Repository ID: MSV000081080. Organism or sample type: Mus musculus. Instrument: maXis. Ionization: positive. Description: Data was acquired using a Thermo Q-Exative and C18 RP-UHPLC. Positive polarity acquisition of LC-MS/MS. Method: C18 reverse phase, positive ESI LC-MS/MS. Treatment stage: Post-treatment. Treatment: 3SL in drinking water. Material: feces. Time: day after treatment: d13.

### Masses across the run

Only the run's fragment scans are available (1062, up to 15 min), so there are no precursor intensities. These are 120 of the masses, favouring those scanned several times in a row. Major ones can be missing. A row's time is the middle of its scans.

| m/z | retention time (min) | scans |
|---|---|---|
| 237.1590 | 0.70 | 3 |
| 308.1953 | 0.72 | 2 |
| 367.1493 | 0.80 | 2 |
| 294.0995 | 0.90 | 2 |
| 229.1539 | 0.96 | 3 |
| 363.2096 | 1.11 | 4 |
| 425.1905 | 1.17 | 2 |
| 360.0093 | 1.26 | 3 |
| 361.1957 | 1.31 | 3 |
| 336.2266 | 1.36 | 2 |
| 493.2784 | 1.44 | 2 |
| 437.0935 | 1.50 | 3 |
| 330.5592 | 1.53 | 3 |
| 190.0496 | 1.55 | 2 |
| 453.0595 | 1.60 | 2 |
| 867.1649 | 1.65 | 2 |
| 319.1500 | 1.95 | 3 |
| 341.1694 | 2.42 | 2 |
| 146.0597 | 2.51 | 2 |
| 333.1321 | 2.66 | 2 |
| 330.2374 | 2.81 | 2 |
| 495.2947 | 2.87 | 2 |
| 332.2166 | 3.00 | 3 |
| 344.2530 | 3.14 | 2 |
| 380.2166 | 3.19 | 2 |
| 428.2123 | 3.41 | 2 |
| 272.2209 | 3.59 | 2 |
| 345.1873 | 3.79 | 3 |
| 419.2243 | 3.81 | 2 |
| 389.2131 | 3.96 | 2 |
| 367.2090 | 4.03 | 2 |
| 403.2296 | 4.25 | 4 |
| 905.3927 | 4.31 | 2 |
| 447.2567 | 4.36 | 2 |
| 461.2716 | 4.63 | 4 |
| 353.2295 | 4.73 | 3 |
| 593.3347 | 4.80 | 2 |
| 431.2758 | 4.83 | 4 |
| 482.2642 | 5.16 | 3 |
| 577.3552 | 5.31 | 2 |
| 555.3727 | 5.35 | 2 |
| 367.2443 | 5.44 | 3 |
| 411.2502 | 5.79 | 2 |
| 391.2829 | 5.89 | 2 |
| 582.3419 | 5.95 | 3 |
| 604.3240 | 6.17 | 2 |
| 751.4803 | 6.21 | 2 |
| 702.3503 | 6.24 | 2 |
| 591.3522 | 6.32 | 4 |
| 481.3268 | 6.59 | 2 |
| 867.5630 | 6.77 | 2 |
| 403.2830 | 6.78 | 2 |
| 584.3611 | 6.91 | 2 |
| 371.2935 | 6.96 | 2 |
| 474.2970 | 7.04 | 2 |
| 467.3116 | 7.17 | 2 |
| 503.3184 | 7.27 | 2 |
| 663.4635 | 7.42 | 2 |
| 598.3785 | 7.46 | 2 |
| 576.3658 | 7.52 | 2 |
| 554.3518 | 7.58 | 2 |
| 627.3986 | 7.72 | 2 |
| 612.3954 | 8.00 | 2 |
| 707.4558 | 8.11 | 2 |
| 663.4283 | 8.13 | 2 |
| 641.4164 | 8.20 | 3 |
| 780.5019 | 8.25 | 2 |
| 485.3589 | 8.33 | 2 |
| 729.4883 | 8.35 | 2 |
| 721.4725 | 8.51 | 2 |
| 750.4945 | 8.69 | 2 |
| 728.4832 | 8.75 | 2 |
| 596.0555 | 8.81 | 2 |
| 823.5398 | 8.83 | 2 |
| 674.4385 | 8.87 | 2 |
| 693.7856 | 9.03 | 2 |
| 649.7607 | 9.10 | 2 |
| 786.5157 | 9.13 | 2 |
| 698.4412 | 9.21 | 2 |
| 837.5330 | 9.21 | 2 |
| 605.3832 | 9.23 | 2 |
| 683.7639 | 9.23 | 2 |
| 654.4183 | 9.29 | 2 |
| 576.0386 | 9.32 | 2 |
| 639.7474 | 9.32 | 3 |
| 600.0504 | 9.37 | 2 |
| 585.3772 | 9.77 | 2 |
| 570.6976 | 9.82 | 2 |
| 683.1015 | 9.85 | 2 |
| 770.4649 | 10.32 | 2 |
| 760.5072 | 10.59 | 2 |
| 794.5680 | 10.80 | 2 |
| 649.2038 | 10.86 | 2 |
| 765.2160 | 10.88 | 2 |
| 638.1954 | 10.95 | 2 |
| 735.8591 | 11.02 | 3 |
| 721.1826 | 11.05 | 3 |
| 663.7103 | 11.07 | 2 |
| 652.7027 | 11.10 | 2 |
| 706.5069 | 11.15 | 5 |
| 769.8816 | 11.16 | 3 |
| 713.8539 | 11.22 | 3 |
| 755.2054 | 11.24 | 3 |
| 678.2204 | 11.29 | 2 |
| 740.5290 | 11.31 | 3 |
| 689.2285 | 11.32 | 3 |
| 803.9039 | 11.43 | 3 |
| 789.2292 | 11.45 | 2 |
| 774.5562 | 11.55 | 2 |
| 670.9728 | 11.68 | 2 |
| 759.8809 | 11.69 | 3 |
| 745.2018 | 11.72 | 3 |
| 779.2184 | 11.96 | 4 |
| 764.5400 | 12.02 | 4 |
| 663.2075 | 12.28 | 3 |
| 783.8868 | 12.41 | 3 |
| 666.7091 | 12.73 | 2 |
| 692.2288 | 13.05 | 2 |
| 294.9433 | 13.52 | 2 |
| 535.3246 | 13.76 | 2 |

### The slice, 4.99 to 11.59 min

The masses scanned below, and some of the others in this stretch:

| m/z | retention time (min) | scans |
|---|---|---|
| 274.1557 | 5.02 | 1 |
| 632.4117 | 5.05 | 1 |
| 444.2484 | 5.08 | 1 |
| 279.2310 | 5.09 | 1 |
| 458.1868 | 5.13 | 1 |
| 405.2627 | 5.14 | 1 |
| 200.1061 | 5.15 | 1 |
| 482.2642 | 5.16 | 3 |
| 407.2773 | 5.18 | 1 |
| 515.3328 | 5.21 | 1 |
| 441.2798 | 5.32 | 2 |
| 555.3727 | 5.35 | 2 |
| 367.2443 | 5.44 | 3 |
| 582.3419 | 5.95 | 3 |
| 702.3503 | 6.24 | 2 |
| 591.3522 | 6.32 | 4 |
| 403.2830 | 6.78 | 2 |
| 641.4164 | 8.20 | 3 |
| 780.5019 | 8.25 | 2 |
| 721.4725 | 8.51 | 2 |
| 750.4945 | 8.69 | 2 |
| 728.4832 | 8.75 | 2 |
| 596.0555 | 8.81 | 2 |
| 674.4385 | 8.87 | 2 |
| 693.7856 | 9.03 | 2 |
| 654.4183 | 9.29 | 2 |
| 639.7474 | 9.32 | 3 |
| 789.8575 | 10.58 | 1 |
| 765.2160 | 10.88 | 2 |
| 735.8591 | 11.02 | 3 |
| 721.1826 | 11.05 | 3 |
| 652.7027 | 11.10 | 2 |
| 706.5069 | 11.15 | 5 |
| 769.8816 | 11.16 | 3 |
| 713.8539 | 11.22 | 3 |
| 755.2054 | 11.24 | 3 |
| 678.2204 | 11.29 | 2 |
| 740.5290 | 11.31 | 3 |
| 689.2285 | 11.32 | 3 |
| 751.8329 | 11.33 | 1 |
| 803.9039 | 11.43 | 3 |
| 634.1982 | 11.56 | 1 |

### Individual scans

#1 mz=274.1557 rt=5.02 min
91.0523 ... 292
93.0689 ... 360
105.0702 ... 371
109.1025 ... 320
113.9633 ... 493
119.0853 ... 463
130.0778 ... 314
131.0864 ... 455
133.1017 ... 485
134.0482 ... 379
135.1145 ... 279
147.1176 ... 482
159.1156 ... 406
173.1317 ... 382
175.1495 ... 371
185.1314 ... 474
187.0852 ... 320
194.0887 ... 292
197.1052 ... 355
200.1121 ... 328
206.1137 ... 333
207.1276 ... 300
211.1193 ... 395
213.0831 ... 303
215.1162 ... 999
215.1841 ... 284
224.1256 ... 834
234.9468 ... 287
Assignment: Low-mass fragments fit 173.1317 C13H17+, 159.1156 C12H15+, 119.0853 C9H11+, 105.0702 C8H9+, 93.0689 C7H9+. Formula: undetermined. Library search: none.

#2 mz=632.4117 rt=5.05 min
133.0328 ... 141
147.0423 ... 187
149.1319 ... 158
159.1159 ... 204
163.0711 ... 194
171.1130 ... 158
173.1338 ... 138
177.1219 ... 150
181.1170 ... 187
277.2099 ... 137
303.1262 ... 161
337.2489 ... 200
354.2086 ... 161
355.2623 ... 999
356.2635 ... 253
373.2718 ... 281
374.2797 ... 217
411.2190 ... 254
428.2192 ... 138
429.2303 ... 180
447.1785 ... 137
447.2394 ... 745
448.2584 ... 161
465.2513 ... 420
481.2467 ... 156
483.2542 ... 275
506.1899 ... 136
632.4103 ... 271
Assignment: Low-mass fragments fit 159.1159 C12H15+, 149.1319 C11H17+. Formula: undetermined. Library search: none.

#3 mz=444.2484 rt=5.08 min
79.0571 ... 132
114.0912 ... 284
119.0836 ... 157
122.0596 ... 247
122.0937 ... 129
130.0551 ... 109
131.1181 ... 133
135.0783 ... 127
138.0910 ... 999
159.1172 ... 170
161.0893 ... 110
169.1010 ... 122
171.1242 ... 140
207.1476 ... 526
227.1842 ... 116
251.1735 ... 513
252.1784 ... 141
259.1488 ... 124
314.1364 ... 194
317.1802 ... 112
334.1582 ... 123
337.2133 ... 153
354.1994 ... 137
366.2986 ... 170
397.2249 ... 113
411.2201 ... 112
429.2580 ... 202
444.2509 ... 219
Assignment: Low-mass fragments fit 169.1010 C13H13+, 138.0910 C8H12NO+, 131.1181 C6H15N2O+, 122.0596 C7H8NO+, 114.0912 C6H12NO+. Formula: undetermined. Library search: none.

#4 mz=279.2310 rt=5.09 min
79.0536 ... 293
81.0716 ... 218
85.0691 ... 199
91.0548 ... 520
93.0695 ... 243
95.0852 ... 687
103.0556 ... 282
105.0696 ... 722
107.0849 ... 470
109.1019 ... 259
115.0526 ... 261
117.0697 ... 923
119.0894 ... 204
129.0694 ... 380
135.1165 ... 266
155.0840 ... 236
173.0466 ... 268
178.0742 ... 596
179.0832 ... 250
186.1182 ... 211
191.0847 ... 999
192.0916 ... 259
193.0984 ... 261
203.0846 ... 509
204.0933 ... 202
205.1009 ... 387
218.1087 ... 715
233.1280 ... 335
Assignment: The ion is C18H31O2+. This scan alone may not settle the call. Much of the strong signal is not assigned to this ion.

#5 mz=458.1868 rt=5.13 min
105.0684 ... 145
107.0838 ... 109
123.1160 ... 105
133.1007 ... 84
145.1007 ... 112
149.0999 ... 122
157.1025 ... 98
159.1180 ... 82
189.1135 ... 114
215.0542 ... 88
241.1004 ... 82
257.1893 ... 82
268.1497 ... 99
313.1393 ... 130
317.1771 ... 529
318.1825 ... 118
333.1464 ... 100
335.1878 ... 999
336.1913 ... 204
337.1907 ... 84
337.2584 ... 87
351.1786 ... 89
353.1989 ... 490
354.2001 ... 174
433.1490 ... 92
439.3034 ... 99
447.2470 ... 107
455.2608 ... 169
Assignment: Low-mass fragments fit 145.1007 C11H13+, 133.1007 C10H13+, 123.1160 C9H15+. Formula: undetermined. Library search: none.

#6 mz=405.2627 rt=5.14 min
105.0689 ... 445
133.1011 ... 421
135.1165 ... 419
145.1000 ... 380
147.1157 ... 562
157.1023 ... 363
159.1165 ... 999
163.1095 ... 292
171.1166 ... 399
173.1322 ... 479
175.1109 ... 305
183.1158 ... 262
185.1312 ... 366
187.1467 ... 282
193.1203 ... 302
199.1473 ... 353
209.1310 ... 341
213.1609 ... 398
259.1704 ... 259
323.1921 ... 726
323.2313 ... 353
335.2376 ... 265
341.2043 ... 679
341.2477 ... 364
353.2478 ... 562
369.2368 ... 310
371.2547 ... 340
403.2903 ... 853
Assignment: The ion is C24H37O5+.

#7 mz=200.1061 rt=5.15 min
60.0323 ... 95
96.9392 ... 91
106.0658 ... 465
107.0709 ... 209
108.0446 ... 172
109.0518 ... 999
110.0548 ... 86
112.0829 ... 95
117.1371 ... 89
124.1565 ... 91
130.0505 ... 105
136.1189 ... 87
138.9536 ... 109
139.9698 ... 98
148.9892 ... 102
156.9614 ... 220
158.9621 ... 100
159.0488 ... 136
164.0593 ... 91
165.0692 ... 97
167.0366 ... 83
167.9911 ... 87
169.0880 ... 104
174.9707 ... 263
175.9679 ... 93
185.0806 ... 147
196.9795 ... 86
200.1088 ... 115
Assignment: C13H14NO+; most likely C13H13NO as [M+H]+. No structure assigned. (p = 0.84).
Assigned peaks:
169.0880 = C12H11N+•
165.0692 = C13H9+ loss of H2O + NH3
109.0518 = C6H7NO+•
108.0446 = C6H6NO+ loss of C7H8
106.0658 = C7H8N+ loss of C6H6O
Chance of each structure for C13H13NO [M+H]+:
p-(p-Toluidino)phenol, Cc1ccc(Nc2ccc(O)cc2)cc1, p=24%
3-(4-methylanilino)phenol, Cc1ccc(Nc2cccc(O)c2)cc1, p=6%
other, p=70%

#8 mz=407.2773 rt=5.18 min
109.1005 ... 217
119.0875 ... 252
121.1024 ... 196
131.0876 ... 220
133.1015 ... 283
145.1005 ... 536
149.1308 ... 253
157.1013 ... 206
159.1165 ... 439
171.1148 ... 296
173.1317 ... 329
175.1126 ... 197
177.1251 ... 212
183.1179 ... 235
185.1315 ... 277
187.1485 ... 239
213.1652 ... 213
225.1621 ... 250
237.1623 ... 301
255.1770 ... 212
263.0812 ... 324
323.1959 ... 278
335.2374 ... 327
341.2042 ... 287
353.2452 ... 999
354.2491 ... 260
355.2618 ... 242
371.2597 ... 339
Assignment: The ion is C24H39O5+.

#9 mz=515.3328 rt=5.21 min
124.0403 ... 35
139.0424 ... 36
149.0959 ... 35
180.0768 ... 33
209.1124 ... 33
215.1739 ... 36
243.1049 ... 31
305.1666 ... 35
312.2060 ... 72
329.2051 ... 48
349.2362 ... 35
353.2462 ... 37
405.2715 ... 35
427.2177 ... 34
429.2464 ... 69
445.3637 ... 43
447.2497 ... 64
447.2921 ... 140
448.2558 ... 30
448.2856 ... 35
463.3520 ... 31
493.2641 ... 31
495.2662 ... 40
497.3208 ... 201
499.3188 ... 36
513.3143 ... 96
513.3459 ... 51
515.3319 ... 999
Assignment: Tentative composition C29H48NaO6+. This scan alone may not settle the call.

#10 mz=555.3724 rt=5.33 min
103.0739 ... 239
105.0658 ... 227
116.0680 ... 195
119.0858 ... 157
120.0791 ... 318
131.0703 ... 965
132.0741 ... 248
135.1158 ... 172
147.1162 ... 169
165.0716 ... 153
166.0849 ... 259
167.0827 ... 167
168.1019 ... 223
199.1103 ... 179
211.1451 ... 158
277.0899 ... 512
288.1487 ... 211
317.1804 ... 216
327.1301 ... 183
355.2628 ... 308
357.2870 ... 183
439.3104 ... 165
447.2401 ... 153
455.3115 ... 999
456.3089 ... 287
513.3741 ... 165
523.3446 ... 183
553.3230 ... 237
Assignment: Mass differences fit CH4O to 523.3446. Low-mass fragments fit 168.1019 C9H14NO2+, 147.1162 C11H15+, 135.1158 C10H15+, 131.0703 C6H11O3+, 119.0858 C9H11+, 105.0658 C3H9N2O2+. Formula: undetermined. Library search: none.

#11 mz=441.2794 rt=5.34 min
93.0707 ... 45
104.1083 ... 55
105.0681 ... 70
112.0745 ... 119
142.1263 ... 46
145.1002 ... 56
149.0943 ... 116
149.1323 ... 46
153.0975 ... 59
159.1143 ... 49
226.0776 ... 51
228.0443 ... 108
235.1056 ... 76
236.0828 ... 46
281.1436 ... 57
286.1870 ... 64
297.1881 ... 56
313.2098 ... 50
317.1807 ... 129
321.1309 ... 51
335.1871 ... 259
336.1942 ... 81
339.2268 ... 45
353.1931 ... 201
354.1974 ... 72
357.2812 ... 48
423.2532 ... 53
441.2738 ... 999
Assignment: Low-mass fragments fit 149.1323 C11H17+, 145.1002 C11H13+. Formula: undetermined. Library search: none.

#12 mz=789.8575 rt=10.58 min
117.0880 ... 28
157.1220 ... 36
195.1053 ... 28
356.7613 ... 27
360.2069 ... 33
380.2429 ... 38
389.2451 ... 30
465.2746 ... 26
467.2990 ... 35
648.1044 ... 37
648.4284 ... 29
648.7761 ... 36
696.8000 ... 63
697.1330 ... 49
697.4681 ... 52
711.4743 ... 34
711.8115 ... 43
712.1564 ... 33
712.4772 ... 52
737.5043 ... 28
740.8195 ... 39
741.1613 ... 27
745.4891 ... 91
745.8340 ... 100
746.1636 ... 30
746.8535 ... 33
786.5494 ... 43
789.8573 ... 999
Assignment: Mass differences fit HNCO to 746.8535, C6H6 to 711.8115. Low-mass fragments fit 157.1220 C9H17O2+. Formula: undetermined. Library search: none.

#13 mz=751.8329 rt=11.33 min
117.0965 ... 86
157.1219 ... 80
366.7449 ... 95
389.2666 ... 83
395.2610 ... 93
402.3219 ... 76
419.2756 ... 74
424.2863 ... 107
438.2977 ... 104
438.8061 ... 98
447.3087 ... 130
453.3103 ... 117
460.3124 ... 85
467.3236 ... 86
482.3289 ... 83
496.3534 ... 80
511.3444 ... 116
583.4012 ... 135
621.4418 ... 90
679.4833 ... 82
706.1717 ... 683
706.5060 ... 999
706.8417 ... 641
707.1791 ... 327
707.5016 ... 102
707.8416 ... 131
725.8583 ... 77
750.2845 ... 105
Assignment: Mass differences fit CO2 to 707.8416. Low-mass fragments fit 157.1219 C9H17O2+. Formula: undetermined. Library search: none.

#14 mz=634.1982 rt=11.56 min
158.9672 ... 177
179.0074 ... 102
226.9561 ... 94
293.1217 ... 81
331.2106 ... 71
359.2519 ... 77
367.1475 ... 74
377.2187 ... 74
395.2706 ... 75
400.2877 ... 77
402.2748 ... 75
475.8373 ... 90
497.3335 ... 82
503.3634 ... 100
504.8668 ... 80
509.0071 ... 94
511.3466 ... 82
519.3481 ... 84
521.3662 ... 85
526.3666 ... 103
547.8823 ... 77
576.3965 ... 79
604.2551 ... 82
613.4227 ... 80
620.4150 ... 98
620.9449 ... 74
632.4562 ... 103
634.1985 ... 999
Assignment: Tentative composition C31H32F4N3O5S+.

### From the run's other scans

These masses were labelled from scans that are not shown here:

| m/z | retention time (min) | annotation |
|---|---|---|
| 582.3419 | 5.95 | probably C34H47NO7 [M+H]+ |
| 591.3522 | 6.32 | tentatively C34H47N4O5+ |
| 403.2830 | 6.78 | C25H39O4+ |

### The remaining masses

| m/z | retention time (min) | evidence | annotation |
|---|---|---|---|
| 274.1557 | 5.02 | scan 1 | unknown |
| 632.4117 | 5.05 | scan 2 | unknown |
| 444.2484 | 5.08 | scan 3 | unknown |
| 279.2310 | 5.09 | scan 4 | probably C18H31O2+ (the spectrum may be mixed) |
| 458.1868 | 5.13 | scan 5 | unknown |
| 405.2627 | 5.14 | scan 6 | probably C24H37O5+ |
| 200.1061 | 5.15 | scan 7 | probably C13H13NO [M+H]+ |
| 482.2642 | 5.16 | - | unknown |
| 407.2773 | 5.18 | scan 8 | probably C24H39O5+ |
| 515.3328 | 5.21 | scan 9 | tentatively C29H48NaO6+ |
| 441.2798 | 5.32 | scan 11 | unknown |
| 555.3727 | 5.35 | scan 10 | unknown |
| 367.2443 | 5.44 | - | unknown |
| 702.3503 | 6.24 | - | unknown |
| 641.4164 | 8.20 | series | likely an ethoxylated polymer, in a series with steps of C2H4O |
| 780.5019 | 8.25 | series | likely an ethoxylated polymer, in a series with steps of C2H4O |
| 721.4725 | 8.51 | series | likely an ethoxylated polymer, in a series with steps of C2H4O |
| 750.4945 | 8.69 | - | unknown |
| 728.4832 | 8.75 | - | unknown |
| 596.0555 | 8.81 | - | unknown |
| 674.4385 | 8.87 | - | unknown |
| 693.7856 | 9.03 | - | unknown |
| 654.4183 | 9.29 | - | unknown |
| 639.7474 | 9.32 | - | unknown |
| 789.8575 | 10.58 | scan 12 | unknown |
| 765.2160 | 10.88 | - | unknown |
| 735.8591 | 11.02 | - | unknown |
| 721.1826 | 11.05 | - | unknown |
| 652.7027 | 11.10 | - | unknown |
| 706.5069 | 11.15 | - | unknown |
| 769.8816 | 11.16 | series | likely an ethoxylated polymer, in a series with steps of C2H4O |
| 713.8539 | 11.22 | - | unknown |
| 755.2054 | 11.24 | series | likely an ethoxylated polymer, in a series with steps of C2H4O |
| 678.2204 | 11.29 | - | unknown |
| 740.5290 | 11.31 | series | likely an ethoxylated polymer, in a series with steps of C2H4O |
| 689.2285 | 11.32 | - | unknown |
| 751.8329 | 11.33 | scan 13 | unknown |
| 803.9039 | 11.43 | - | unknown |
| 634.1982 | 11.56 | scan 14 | tentatively C31H32F4N3O5S+ |